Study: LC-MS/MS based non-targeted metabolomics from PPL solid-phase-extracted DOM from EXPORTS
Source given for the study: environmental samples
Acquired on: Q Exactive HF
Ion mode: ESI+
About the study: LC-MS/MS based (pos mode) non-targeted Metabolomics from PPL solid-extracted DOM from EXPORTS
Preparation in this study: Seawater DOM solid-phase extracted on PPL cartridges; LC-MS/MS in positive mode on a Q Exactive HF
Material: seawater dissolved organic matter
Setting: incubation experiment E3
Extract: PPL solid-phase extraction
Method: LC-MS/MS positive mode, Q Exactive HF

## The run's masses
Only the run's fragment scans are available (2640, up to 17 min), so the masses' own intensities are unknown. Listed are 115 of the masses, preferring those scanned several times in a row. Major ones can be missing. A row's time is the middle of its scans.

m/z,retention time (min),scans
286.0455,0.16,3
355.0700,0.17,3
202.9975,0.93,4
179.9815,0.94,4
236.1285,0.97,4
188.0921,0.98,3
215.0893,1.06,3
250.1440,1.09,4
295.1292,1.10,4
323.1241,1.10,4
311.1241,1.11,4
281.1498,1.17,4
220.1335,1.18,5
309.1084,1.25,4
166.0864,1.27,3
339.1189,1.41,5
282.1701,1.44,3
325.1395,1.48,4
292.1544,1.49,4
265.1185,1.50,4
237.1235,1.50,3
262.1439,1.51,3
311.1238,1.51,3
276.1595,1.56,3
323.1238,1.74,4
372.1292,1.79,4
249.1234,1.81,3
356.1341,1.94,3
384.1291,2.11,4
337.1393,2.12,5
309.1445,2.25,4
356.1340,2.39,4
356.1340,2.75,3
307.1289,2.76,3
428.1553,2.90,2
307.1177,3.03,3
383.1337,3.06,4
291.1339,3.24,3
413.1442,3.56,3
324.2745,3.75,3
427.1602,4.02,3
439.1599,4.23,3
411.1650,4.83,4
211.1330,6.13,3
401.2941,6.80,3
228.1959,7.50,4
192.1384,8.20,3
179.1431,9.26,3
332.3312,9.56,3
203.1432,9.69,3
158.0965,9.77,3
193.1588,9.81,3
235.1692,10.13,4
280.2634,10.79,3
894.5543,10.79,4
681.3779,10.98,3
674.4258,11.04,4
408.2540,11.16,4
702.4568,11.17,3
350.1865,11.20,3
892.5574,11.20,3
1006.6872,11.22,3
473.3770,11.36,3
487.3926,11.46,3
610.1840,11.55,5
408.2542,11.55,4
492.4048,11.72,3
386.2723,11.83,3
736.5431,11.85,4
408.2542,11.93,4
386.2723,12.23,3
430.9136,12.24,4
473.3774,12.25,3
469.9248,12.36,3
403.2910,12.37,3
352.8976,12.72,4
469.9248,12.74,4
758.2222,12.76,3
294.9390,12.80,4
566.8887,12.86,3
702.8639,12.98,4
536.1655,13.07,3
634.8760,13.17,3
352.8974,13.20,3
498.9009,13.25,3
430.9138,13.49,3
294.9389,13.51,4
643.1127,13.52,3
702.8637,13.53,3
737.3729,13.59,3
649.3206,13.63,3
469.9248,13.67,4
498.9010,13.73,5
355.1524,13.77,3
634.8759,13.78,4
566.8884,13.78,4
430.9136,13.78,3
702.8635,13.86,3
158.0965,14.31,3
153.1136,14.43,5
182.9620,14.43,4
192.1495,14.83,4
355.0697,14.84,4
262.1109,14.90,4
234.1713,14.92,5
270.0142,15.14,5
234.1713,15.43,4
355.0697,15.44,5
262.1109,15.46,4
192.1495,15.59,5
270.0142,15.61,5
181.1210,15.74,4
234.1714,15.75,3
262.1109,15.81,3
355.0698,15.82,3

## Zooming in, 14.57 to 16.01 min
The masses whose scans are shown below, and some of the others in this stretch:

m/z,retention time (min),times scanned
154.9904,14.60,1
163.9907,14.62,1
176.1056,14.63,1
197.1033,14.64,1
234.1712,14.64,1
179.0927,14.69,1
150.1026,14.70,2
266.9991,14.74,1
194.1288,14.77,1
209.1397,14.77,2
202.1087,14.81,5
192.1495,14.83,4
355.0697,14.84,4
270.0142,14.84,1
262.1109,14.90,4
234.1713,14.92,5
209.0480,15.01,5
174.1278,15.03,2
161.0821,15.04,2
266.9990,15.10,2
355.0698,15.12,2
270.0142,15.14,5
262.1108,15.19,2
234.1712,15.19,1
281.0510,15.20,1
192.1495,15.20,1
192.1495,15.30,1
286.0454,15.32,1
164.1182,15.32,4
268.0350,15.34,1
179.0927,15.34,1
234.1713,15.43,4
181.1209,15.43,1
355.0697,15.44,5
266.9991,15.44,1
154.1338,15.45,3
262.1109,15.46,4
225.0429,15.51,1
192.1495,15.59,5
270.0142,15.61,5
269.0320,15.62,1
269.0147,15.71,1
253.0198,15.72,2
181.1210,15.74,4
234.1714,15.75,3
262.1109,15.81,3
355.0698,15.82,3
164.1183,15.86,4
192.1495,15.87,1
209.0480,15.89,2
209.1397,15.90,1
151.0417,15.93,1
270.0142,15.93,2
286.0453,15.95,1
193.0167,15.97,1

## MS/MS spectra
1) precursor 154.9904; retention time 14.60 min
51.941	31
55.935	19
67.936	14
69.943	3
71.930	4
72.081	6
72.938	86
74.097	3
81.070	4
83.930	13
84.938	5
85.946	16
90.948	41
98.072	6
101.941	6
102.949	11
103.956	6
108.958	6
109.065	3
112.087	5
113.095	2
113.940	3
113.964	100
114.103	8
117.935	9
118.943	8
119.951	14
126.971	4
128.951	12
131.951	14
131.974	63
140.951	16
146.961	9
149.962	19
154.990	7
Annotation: Likely inorganic or metal-containing ion. Estimated probability 0.80.

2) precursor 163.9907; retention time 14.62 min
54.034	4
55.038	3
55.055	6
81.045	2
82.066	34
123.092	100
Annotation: Likely inorganic or metal-containing ion. This scan alone may not settle the call. Estimated probability 0.78.

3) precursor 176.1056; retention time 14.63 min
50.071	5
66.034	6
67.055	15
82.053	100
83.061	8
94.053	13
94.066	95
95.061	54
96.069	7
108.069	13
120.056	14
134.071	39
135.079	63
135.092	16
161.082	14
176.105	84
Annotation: By mass alone: 161.082 C8H9N4+, 135.092 C8H11N2+, 134.071 C7H8N3+, 120.056 C6H6N3+, 94.066 C6H8N+, 67.055 C5H7+, 66.034 C4H4N+.

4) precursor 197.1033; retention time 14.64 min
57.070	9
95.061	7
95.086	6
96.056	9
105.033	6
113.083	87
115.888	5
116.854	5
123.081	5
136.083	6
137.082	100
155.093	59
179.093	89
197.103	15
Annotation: C8H13N4O2+; most likely C8H12N4O2 as [M+H]+. No structure assigned. Estimated probability 0.98.
Assigned peaks:
  197.103 = C8H13N4O2+ precursor
  179.093 = C8H11N4O+ (H2O lost)
  155.093 = C6H11N4O+ (C2H2O lost)
  137.082 = C6H9N4+ (C2H4O2 lost)
  113.083 = C4H9N4+ (C4H4O2 lost)
  96.056 = C4H6N3+
  95.061 = C5H7N2+
  57.070 = C4H9+

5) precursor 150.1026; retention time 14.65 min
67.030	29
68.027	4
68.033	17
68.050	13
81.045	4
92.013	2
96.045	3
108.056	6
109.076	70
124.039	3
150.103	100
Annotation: The ion is C8H12N3+. Estimated probability 0.99.
Assigned peaks:
  150.103 = C8H12N3+ precursor
  109.076 = C6H9N2+ (C2H3N lost)
  108.056 = C5H6N3+ (C3H6 lost)
  81.045 = C4H5N2+ (C4H7N lost)
  68.050 = C4H6N+ (C4H6N2 lost)
  67.030 = C3H3N2+ (C5H9N lost)

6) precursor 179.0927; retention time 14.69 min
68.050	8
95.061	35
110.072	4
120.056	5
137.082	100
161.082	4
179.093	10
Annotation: The ion is C8H11N4O+. Estimated probability 1.00.
Assigned peaks:
  179.093 = C8H11N4O+ precursor
  137.082 = C6H9N4+ (C2H2O lost)
  120.056 = C6H6N3+ (C2H5NO lost)
  95.061 = C5H7N2+ (C3H4N2O lost)
  68.050 = C4H6N+

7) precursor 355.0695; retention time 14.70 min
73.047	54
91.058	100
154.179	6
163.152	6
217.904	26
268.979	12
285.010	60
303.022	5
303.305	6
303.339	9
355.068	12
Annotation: Likely siloxane background ion. Estimated probability 0.95.

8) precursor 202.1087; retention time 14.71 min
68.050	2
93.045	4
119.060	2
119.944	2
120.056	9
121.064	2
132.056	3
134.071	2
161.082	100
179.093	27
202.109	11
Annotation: The ion is C10H12N5+. Estimated probability 0.99.
Assigned peaks:
  202.109 = C10H12N5+ precursor
  161.082 = C8H9N4+ (C2H3N lost)
  120.056 = C6H6N3+ (C4H6N2 lost)

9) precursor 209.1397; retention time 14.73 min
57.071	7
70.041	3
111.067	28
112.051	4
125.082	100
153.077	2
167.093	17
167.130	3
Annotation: Ion formula probably C10H17N4O+. Estimated probability 0.64.
Assigned peaks:
  167.093 = C7H11N4O+ (C3H6 lost)
  125.082 = C5H9N4+ (C5H8O lost)
  111.067 = C4H7N4+ (C6H10O lost)
  57.071 = C4H9+

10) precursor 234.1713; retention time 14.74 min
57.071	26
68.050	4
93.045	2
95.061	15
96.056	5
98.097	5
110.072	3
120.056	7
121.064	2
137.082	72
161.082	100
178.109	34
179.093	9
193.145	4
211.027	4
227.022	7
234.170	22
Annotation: C12H20N5+; most likely C12H19N5 as [M+H]+. No structure assigned. Estimated probability 0.75.
Assigned peaks:
  234.170 = C12H20N5+ precursor
  193.145 = C10H17N4+ (C2H3N lost)
  178.109 = C8H12N5+ (C4H8 lost)
  161.082 = C8H9N4+ (C4H11N lost)
  137.082 = C6H9N4+ (C6H11N lost)
  120.056 = C6H6N3+
  98.097 = C6H12N+
  96.056 = C4H6N3+
  95.061 = C5H7N2+
  57.071 = C4H9+

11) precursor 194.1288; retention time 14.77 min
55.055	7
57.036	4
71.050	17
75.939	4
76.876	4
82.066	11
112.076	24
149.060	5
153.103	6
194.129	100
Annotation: The ion is C10H16N3O+. Estimated probability 0.99.
Assigned peaks:
  194.129 = C10H16N3O+ precursor
  153.103 = C8H13N2O+ (C2H3N lost)
  112.076 = C6H10NO+ (C4H6N2 lost)
  82.066 = C5H8N+
  71.050 = C4H7O+
  55.055 = C4H7+

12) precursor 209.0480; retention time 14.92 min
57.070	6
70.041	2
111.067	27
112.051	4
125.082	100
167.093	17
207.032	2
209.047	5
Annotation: By mass alone: 111.067 C4H7N4+, 57.070 C4H9+.

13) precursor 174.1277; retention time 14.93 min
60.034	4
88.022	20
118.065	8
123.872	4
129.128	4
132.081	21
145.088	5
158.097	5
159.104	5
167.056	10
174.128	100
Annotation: [M+H]+ of C12H15N; best candidate, uncertain: 2,2,4-Trimethyl-1,2-dihydroquinoline, CC1=CC(C)(C)Nc2ccccc21. Estimated probability 0.65.
Assigned peaks:
  174.128 = C12H16N+ precursor
  159.104 = C11H13N+•
  158.097 = C11H12N+ (CH4 lost)
  145.088 = C10H11N+•
  132.081 = C9H10N+ (C3H6 lost)
  118.065 = C8H8N+ (C4H8 lost)
Structure candidates for C12H15N [M+H]+, most likely first:
  2,2,4-Trimethyl-1,2-dihydroquinoline, CC1=CC(C)(C)Nc2ccccc21: 0.65
  other: 0.35

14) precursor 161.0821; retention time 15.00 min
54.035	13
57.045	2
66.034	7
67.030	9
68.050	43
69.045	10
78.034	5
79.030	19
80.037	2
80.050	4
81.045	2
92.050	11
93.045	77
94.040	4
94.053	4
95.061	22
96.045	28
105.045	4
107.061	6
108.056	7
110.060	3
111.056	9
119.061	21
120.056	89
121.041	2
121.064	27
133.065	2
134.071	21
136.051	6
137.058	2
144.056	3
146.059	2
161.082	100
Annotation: The ion is C8H9N4+. Estimated probability 1.00.
Assigned peaks:
  161.082 = C8H9N4+ precursor
  134.071 = C7H8N3+ (HCN lost)
  121.064 = C6H7N3+•
  120.056 = C6H6N3+ (C2H3N lost)
  119.061 = C7H7N2+ (CH2N2 lost)
  108.056 = C5H6N3+ (C3H3N lost)
  107.061 = C6H7N2+ (C2H2N2 lost)
  105.045 = C6H5N2+ (C2H4N2 lost)
  95.061 = C5H7N2+ (C3H2N2 lost)
  94.040 = C4H4N3+ (C4H5N lost)
  93.045 = C5H5N2+ (C3H4N2 lost)
  92.050 = C6H6N+ (C2H3N3 lost)
  80.050 = C5H6N+ (C3H3N3 lost)
  79.030 = C4H3N2+ (C4H6N2 lost)
  78.034 = C5H4N+ (C3H5N3 lost)
  69.045 = C3H5N2+ (C5H4N2 lost)
  68.050 = C4H6N+ (C4H3N3 lost)
  67.030 = C3H3N2+ (C5H6N2 lost)
  66.034 = C4H4N+ (C4H5N3 lost)
  54.035 = C3H4N+

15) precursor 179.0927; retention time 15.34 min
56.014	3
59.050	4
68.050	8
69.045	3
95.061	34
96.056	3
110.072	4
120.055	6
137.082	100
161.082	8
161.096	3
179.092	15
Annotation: The ion is C8H11N4O+. Estimated probability 1.00.
Assigned peaks:
  179.092 = C8H11N4O+ precursor
  161.082 = C8H9N4+ (H2O lost)
  137.082 = C6H9N4+ (C2H2O lost)
  120.055 = C6H6N3+ (C2H5NO lost)
  95.061 = C5H7N2+ (C3H4N2O lost)
  68.050 = C4H6N+

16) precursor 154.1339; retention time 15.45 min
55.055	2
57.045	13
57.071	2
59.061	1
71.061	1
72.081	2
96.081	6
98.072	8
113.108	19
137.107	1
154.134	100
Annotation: The ion is C8H16N3+. Estimated probability 1.00.
Assigned peaks:
  154.134 = C8H16N3+ precursor
  137.107 = C8H13N2+ (NH3 lost)
  113.108 = C6H13N2+ (C2H3N lost)
  98.072 = C4H8N3+ (C4H8 lost)
  96.081 = C6H10N+ (C2H6N2 lost)
  72.081 = C4H10N+ (C4H6N2 lost)
  57.071 = C4H9+ (C4H7N3 lost)
  57.045 = C2H5N2+ (C6H11N lost)
  55.055 = C4H7+ (C4H9N3 lost)

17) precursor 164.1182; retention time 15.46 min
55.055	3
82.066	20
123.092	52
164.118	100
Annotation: The ion is C9H14N3+. Estimated probability 1.00.
Assigned peaks:
  164.118 = C9H14N3+ precursor
  123.092 = C7H11N2+ (C2H3N lost)
  82.066 = C5H8N+ (C4H6N2 lost)
  55.055 = C4H7+

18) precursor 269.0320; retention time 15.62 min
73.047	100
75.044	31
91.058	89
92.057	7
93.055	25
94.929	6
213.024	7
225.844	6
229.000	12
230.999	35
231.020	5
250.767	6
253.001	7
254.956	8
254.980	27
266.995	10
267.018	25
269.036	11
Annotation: By mass alone: 93.055 C3H9O3+, 75.044 C3H7O2+.

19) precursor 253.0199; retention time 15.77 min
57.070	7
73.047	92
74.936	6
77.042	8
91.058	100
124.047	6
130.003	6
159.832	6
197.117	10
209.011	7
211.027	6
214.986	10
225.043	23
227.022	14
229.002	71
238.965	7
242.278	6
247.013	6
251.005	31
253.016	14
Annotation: Probably not a sample metabolite as such: iron adduct ion, FeC7H17O4S+. Estimated probability 0.92.

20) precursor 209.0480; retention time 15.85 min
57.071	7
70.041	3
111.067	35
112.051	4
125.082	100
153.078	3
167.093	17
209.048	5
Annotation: By mass alone: 111.067 C4H7N4+.

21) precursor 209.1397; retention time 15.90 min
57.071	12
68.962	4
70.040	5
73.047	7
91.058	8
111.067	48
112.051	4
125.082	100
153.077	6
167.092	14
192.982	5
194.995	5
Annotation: Ion formula probably C10H17N4O+. Estimated probability 0.64.
Assigned peaks:
  153.077 = C6H9N4O+ (C4H8 lost)
  125.082 = C5H9N4+ (C5H8O lost)
  112.051 = C4H6N3O+ (C6H11N lost)
  111.067 = C4H7N4+ (C6H10O lost)
  57.071 = C4H9+

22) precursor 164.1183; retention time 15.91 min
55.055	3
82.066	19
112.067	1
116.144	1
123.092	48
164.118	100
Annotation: The ion is C9H14N3+. Estimated probability 1.00.
Assigned peaks:
  164.118 = C9H14N3+ precursor
  123.092 = C7H11N2+ (C2H3N lost)
  82.066 = C5H8N+ (C4H6N2 lost)
  55.055 = C4H7+

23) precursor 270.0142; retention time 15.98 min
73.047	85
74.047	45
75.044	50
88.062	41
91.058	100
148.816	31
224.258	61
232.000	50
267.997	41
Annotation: Likely siloxane background ion. This scan alone may not settle the call. Estimated probability 0.93.

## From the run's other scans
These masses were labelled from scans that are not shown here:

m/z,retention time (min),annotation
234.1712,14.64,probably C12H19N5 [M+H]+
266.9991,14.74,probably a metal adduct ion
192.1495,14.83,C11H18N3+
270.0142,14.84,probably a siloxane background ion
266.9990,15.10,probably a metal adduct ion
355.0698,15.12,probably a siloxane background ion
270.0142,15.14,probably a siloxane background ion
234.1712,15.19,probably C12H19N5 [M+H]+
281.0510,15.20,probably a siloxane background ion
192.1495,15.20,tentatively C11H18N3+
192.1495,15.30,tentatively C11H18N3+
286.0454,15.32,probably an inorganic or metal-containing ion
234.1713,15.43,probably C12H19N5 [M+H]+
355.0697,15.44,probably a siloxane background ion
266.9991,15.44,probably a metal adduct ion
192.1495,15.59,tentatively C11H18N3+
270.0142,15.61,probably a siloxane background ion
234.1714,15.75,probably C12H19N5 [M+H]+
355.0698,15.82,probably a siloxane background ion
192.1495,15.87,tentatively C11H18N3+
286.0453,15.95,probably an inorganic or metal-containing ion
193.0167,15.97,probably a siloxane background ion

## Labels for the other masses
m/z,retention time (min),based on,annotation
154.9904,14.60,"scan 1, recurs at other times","probably an inorganic or metal-containing ion (perhaps background, or a peak's tail)"
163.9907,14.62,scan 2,probably an inorganic or metal-containing ion
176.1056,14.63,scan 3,unlabelled
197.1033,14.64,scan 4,probably C8H12N4O2 [M+H]+
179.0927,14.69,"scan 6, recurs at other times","C8H11N4O+ (perhaps background, or a peak's tail)"
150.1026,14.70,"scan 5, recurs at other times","C8H12N3+ (perhaps background, or a peak's tail)"
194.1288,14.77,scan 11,C10H16N3O+
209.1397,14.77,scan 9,tentatively C10H17N4O+
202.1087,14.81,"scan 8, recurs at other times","C10H12N5+ (perhaps background, or a peak's tail)"
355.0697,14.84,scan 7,probably a siloxane background ion
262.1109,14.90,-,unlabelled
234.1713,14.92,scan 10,probably C12H19N5 [M+H]+
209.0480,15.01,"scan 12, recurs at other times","unlabelled (perhaps background, or a peak's tail)"
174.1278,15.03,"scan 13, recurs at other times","tentatively 2,2,4-Trimethyl-1,2-dihydroquinoline, C12H15N [M+H]+, usually a lab contaminant (perhaps background, or a peak's tail)"
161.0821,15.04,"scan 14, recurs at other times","C8H9N4+ (perhaps background, or a peak's tail)"
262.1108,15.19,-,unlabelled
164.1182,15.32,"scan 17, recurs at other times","C9H14N3+ (perhaps background, or a peak's tail)"
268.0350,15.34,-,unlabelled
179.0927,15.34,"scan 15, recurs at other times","C8H11N4O+ (perhaps background, or a peak's tail)"
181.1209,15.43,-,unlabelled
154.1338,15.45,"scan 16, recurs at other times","C8H16N3+ (perhaps background, or a peak's tail)"
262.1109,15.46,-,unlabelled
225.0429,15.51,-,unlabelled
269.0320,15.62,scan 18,unlabelled
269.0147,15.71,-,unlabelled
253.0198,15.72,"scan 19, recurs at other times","probably an iron adduct ion (perhaps background, or a peak's tail)"
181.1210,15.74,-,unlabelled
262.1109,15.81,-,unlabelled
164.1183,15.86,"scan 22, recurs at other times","C9H14N3+ (perhaps background, or a peak's tail)"
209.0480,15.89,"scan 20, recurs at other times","unlabelled (perhaps background, or a peak's tail)"
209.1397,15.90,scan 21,tentatively C10H17N4O+
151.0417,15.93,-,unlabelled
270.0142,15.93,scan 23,probably a siloxane background ion